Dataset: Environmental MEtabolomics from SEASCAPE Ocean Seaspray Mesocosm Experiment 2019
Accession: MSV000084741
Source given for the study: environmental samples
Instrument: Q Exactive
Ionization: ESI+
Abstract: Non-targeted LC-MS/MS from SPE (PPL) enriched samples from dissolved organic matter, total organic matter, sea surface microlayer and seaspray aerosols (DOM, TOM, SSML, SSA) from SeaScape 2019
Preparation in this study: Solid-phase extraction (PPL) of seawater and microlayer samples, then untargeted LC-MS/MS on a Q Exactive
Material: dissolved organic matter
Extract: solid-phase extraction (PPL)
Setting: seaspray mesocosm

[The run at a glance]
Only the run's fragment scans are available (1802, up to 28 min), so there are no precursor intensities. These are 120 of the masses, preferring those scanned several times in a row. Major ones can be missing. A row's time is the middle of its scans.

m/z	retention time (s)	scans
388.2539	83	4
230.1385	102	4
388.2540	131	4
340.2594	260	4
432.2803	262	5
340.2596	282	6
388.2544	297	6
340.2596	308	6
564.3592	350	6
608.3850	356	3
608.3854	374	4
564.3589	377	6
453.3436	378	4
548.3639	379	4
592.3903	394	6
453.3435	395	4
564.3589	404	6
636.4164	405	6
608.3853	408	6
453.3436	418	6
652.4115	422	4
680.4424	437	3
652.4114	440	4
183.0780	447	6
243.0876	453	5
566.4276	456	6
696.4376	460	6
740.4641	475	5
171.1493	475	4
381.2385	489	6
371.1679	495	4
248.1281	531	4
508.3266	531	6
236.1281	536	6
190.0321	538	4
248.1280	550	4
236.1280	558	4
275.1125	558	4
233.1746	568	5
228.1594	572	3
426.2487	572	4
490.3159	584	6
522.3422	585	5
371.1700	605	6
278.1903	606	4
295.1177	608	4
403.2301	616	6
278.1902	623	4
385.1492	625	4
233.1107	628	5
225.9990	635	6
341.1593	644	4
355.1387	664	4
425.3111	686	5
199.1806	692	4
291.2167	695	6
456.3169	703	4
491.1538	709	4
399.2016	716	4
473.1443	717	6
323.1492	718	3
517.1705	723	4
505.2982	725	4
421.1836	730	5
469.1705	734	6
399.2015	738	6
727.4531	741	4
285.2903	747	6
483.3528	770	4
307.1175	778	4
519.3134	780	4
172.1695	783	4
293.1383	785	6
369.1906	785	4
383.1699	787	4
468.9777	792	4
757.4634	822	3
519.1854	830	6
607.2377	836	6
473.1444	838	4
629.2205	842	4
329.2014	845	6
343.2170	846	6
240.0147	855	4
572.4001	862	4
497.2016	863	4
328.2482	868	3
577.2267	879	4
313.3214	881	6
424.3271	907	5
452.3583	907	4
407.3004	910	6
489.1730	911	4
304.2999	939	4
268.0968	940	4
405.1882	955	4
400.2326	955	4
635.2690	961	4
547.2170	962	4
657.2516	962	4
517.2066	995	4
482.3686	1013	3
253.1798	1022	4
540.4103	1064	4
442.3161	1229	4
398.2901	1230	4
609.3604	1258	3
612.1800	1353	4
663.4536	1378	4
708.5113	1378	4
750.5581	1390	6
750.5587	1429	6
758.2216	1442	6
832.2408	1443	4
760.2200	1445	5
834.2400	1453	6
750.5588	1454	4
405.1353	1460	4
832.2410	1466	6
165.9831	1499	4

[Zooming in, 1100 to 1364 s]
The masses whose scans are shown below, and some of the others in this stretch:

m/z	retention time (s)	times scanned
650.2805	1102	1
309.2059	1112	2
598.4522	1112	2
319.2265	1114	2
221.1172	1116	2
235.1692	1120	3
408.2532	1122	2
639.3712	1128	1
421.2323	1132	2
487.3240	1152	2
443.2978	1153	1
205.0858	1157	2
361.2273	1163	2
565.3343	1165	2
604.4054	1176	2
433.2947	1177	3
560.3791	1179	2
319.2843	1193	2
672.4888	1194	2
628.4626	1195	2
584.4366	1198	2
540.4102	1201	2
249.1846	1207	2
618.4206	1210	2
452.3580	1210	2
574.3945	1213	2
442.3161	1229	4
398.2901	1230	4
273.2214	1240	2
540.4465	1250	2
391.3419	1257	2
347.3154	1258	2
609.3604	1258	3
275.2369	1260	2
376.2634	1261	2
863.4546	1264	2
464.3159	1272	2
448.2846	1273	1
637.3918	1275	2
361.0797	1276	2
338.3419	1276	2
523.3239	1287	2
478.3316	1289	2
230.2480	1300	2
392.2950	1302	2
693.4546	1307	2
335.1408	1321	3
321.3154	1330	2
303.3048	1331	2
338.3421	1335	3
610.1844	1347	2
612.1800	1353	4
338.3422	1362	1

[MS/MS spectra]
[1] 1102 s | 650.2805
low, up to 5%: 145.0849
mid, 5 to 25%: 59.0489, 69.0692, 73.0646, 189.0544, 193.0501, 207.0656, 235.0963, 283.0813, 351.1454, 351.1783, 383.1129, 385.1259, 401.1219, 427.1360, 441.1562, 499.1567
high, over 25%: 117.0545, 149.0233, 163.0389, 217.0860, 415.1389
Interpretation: Assigned product ions: 149.0233 C8H5O3+, 117.0545 C5H9O3+. C32H44NO13+; most likely C32H40O13 as [M+NH4]+. No structure assigned. Estimated probability 0.95.

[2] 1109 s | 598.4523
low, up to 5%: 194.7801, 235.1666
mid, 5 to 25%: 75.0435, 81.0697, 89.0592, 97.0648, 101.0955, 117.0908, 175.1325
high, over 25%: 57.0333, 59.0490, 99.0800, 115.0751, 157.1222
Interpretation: Fragment formulas: 115.0751 C6H11O2+, 57.0333 C3H5O+. C30H64NO10+; most likely C30H60O10 as [M+NH4]+. No structure assigned. Estimated probability 0.95.
Chance of each structure for C30H60O10 [M+NH4]+:
  C=CCOCC(C)OCC(C)OCC(C)OCC(C)OCC(C)OCC(C)OCC(C)OCC(C)OCC(C)O (in silico): 0.18
  C=CCOC(C)COC(C)COC(C)COC(C)COC(C)COC(C)COC(C)COC(C)COC(C)CO (in silico): 0.05
  other: 0.77

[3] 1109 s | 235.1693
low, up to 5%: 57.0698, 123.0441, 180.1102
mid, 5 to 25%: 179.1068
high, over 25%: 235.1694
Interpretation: Assigned ions: 179.1068 C11H15O2+, 57.0698 C4H9+. Best structure, with high confidence: 3,5-Ditert-butyl-4-hydroxybenzaldehyde, CC(C)(C)c1cc(C=O)cc(C(C)(C)C)c1O (C15H22O2, [M+H]+). Estimated probability 0.91.
Chance of each structure for C15H22O2 [M+H]+:
  3,5-Ditert-butyl-4-hydroxybenzaldehyde, CC(C)(C)c1cc(C=O)cc(C(C)(C)C)c1O: 0.91
  3,5-Di-tert-butylsalicylaldehyde, CC(C)(C)c1cc(C=O)c(O)c(C(C)(C)C)c1: 0.05
  other: 0.04

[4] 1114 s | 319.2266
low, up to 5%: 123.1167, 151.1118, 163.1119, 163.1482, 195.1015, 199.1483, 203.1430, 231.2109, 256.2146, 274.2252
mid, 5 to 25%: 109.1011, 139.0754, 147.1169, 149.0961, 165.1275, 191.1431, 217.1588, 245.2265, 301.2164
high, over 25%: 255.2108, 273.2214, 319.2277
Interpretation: Peaks explained: 273.2214 C19H29O+, 255.2108 C19H27+. Level 3: related to the [M+H-H2O]+ ion of 7-hydroxy-1,4a-dimethyl-9-oxo-7-propan-2-yl-2,3,4,4b,5,6,10,10a-octahydrophenanthrene-1-carboxylic acid, CC(C)C1(O)C=C2C(=O)CC3C(C)(C(=O)O)CCCC3(C)C2CC1, with +H2 (+2.0157 Da). That gives C20H31O3+. Likely change: two more hydrogens (a reduced form). The formula is firmer than the structure.

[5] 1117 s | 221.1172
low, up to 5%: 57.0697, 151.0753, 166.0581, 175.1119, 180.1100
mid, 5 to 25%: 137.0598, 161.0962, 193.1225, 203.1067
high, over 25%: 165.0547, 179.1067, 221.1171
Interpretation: Fragment formulas: 179.1067 C11H15O2+, 165.0547 C9H9O3+, 137.0598 C8H9O2+. Ion formula C13H17O3+; adduct and structure open. Estimated probability 1.00.

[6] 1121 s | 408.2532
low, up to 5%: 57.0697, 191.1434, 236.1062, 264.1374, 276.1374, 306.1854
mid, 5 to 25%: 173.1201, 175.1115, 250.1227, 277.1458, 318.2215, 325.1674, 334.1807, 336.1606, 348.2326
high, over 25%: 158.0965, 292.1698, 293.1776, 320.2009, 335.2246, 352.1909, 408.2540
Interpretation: Fragments: 352.1909 C22H26NO3+, 320.2009 C22H26NO+, 292.1698 C20H22NO+, 158.0965 C11H12N+. Ion formula C26H34NO3+; adduct and structure open. Estimated probability 1.00.

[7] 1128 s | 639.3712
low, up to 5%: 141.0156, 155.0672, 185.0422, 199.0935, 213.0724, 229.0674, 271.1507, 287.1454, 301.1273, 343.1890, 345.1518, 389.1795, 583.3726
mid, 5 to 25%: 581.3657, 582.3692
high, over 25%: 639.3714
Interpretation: Peaks explained: 581.3657 C30H54NaO9+, 389.1795 C18H29O9+, 301.1273 C14H21O7+, 271.1507 C12H24NaO5+. C32H56NaO11+; most likely C32H56O11 as [M+Na]+. No structure assigned. Estimated probability 0.98.
Chance of each structure for C32H56O11 [M+Na]+:
  CCCCCCCCc1ccccc1OCCOCCOCCOCCOCCOCCOCCOCCOCC(=O)O: 0.10
  CCCCCCCCc1ccc(OCCOCCOCCOCCOCCOCCOCCOCCOCC(=O)O)cc1: 0.07
  CC(C)(C)CC(C)(C)c1ccc(OCCOCCOCCOCCOCCOCCOCCOCCOCC(=O)O)cc1 (in silico): 0.03
  other: 0.80

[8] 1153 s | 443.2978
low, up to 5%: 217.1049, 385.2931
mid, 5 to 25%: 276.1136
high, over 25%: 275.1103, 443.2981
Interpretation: Assigned product ions: 385.2931 C20H42NaO5+, 275.1103 C10H20NaO7+. C22H44NaO7+; most likely C22H44O7 as [M+Na]+. No structure assigned. Estimated probability 0.99.

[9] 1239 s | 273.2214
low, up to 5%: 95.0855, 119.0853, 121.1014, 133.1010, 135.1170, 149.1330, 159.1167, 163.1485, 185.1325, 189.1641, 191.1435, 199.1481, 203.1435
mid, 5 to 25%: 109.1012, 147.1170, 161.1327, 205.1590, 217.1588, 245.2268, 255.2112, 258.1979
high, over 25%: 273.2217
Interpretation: Peaks explained: 255.2112 C19H27+, 245.2268 C18H29+, 217.1588 C15H21O+, 205.1590 C14H21O+, 161.1327 C12H17+, 147.1170 C11H15+. Ion formula C19H29O+; adduct and structure open. Estimated probability 1.00.

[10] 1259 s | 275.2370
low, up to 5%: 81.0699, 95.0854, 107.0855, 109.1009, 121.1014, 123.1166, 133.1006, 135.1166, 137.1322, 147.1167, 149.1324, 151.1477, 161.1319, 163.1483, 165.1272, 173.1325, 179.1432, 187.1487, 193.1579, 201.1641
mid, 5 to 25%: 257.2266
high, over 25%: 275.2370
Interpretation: Peaks explained: 257.2266 C19H29+, 201.1641 C15H21+, 95.0854 C7H11+. Ion formula C19H31O+; adduct and structure open. Estimated probability 1.00.

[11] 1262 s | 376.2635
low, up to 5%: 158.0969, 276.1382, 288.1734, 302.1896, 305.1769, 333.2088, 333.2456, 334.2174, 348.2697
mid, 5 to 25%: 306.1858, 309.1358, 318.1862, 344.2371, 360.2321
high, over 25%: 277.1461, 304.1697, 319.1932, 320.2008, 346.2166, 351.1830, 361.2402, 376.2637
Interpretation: Assigned product ions: 346.2166 C24H28NO+, 344.2371 C25H30N+, 320.2008 C22H26NO+, 304.1697 C21H22NO+. Ion formula C26H34NO+; adduct and structure open. Estimated probability 0.98.

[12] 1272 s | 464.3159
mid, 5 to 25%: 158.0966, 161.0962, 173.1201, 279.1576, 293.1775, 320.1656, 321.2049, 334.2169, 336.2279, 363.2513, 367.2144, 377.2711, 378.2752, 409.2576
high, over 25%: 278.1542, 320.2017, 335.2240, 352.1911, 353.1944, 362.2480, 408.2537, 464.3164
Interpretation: Peaks explained: 408.2537 C26H34NO3+, 352.1911 C22H26NO3+. Ion formula C30H42NO3+; adduct and structure open. Estimated probability 0.92.

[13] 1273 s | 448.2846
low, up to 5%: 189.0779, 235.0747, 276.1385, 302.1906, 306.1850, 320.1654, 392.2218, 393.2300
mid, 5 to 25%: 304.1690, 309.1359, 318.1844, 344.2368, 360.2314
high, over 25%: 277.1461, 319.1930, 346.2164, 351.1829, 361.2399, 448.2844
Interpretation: Fragments: 392.2218 C25H30NO3+, 360.2314 C25H30NO+, 346.2164 C24H28NO+, 344.2368 C25H30N+, 318.1844 C22H24NO+, 304.1690 C21H22NO+. Best ion formula, uncertain: C29H38NO3+. Estimated probability 0.86.

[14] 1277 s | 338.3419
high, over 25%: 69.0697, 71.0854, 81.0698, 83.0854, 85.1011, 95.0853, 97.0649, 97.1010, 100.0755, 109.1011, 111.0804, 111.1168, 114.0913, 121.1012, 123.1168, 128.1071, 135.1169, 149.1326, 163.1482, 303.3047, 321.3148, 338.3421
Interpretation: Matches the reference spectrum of FA 22:1 amide: C22H43NO, ion [M+H]+.

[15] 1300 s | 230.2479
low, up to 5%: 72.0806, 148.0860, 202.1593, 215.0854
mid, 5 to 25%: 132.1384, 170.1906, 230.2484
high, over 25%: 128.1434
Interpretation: Fragment formulas: 170.1906 C11H24N+, 132.1384 C7H18NO+, 128.1434 C8H18N+. Ion formula C14H32NO+; adduct and structure open. Estimated probability 0.99.

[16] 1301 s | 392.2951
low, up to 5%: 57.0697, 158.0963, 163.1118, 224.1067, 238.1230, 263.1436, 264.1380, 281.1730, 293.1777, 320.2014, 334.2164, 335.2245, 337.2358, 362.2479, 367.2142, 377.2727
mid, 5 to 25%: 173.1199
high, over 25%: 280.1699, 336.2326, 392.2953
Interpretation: Assigned ions: 336.2326 C23H30NO+, 280.1699 C19H22NO+. C27H38NO+; most likely C27H37NO as [M+H]+. No structure assigned. Estimated probability 0.81.

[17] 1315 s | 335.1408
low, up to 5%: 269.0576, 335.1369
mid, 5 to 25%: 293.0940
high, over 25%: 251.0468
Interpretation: Peaks explained: 293.0940 C15H18O4P+, 251.0468 C12H12O4P+. C18H24O4P+; most likely C18H23O4P as [M+H]+. No structure assigned. Estimated probability 0.98.
Chance of each structure for C18H23O4P [M+H]+:
  bis(2-propan-2-ylphenyl) hydrogen phosphate, CC(C)c1ccccc1OP(=O)(O)Oc1ccccc1C(C)C: 0.06
  bis(4-propan-2-ylphenyl) hydrogen phosphate, CC(C)c1ccc(OP(=O)(O)Oc2ccc(C(C)C)cc2)cc1: 0.06
  bis(3-propan-2-ylphenyl) hydrogen phosphate, CC(C)c1cccc(OP(=O)(O)Oc2cccc(C(C)C)c2)c1: 0.06
  other: 0.82

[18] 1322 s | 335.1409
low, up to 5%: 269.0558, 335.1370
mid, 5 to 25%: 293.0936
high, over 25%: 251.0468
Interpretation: Fragments: 293.0936 C15H18O4P+, 251.0468 C12H12O4P+. C18H24O4P+; most likely C18H23O4P as [M+H]+. No structure assigned. Estimated probability 0.98. Class: Organic phosphoric acids and derivatives.
Chance of each structure for C18H23O4P [M+H]+:
  bis(2-propan-2-ylphenyl) hydrogen phosphate, CC(C)c1ccccc1OP(=O)(O)Oc1ccccc1C(C)C: 0.06
  bis(4-propan-2-ylphenyl) hydrogen phosphate, CC(C)c1ccc(OP(=O)(O)Oc2ccc(C(C)C)cc2)cc1: 0.06
  bis(3-propan-2-ylphenyl) hydrogen phosphate, CC(C)c1cccc(OP(=O)(O)Oc2cccc(C(C)C)c2)c1: 0.06
  other: 0.82

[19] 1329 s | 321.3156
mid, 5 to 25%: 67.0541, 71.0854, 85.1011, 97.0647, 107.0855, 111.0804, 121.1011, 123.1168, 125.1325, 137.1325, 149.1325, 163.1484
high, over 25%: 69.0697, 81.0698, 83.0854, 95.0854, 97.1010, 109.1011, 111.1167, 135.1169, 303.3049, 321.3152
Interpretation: Assigned ions: 97.1010 C7H13+, 95.0854 C7H11+, 83.0854 C6H11+. Ion formula C22H41O+; adduct and structure open. Estimated probability 0.99.

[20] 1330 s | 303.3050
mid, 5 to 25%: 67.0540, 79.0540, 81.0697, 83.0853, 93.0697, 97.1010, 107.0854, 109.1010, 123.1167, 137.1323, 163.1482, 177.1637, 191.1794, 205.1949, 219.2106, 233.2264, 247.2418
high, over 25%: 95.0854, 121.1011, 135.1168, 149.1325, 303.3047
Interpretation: Assigned ions: 149.1325 C11H17+, 135.1168 C10H15+, 121.1011 C9H13+, 95.0854 C7H11+. Ion formula C22H39+; adduct and structure open. Estimated probability 1.00.
Chance of each structure for C22H38 [M+H]+:
  CCC=CCC=CCC=CCC=CCCCCCCCCC (in silico): 0.11
  other: 0.89

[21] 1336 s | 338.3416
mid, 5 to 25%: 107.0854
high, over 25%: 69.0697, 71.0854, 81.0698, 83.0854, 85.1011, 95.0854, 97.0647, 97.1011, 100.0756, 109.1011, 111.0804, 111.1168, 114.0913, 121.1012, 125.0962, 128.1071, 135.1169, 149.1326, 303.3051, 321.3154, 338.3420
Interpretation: Fragments: 135.1169 C10H15+, 97.1011 C7H13+, 95.0854 C7H11+, 83.0854 C6H11+. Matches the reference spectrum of FA 22:1 amide: C22H43NO, ion [M+H]+.

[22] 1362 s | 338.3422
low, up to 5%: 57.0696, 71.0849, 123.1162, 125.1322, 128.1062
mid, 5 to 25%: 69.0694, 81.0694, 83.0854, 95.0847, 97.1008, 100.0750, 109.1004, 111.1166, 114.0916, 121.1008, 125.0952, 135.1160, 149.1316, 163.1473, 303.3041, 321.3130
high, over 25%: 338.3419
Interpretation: Fragments: 111.1166 C8H15+, 97.1008 C7H13+, 83.0854 C6H11+. Lipid FA 22:1 amide (C22H43NO, [M+H]+); chains and positions are not fixed. Estimated probability 0.95.

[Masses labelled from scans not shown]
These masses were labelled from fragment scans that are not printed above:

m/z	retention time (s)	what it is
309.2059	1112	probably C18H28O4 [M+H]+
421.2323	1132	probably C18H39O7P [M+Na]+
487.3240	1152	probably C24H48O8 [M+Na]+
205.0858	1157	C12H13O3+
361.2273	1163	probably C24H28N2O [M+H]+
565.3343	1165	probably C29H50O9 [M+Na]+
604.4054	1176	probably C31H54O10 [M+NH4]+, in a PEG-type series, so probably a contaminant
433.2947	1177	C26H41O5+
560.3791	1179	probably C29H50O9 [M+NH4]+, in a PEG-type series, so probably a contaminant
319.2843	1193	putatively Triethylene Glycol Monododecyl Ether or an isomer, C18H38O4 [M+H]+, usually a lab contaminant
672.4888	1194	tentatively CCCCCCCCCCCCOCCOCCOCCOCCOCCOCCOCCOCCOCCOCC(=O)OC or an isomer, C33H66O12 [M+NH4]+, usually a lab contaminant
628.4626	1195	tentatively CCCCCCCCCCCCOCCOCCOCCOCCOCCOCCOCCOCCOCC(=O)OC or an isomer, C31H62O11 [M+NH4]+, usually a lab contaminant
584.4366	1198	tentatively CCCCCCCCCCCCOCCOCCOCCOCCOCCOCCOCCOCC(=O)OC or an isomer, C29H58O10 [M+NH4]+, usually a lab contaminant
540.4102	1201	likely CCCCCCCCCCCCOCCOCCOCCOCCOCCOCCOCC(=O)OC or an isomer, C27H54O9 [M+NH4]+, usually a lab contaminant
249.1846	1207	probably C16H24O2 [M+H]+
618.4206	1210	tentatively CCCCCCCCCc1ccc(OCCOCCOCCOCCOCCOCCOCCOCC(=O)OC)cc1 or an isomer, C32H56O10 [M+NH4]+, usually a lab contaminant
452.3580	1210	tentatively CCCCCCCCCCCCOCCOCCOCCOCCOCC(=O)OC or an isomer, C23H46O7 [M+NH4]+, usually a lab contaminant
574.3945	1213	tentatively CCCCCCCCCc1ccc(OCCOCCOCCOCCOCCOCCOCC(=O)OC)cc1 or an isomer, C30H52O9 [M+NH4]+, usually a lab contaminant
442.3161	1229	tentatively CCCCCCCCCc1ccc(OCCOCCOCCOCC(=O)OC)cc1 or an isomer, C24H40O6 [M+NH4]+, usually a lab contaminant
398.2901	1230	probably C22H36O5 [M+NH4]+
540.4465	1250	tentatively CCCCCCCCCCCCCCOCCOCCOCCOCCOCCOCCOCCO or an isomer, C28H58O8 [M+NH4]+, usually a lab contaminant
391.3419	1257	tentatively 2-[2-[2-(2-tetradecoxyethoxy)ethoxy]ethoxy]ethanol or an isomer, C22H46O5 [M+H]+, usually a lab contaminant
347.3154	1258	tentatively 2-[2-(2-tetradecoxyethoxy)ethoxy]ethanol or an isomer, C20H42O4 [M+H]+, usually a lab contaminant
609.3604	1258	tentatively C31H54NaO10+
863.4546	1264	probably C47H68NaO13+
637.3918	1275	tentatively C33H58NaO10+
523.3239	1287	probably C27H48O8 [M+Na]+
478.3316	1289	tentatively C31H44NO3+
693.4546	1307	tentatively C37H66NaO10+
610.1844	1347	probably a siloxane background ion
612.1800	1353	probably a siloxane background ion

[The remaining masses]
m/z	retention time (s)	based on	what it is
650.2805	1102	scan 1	probably C32H40O13 [M+NH4]+
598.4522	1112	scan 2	probably C30H60O10 [M+NH4]+
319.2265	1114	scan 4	C20H31O3+
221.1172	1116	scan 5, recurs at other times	C13H17O3+ (perhaps background, or a peak's tail)
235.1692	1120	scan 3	3,5-Ditert-butyl-4-hydroxybenzaldehyde, C15H22O2 [M+H]+, usually a lab contaminant
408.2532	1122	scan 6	C26H34NO3+
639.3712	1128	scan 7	probably C32H56O11 [M+Na]+
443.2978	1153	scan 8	probably C22H44O7 [M+Na]+
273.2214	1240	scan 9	C19H29O+
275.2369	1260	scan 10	C19H31O+
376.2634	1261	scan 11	C26H34NO+
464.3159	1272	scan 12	C30H42NO3+
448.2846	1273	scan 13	tentatively C29H38NO3+
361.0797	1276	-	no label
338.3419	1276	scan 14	putatively FA 22:1 amide, C22H43NO [M+H]+, usually a lab contaminant
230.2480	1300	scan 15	C14H32NO+
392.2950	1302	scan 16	probably C27H37NO [M+H]+
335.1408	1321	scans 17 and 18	probably C18H23O4P [M+H]+
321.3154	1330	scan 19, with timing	probably [M+H-NH3]+ of the molecule that gives 338.3421 (putatively FA 22:1 amide), usually a lab contaminant
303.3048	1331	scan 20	C22H39+
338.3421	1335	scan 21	putatively FA 22:1 amide, C22H43NO [M+H]+, usually a lab contaminant
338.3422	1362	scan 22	FA 22:1 amide, C22H43NO [M+H]+, usually a lab contaminant

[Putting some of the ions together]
- At 1335 s, 2 masses probably come from one molecule, putatively FA 22:1 amide (C22H43NO), usually a lab contaminant: 338.3421 [M+H]+ and 321.3154 [M+H-NH3]+.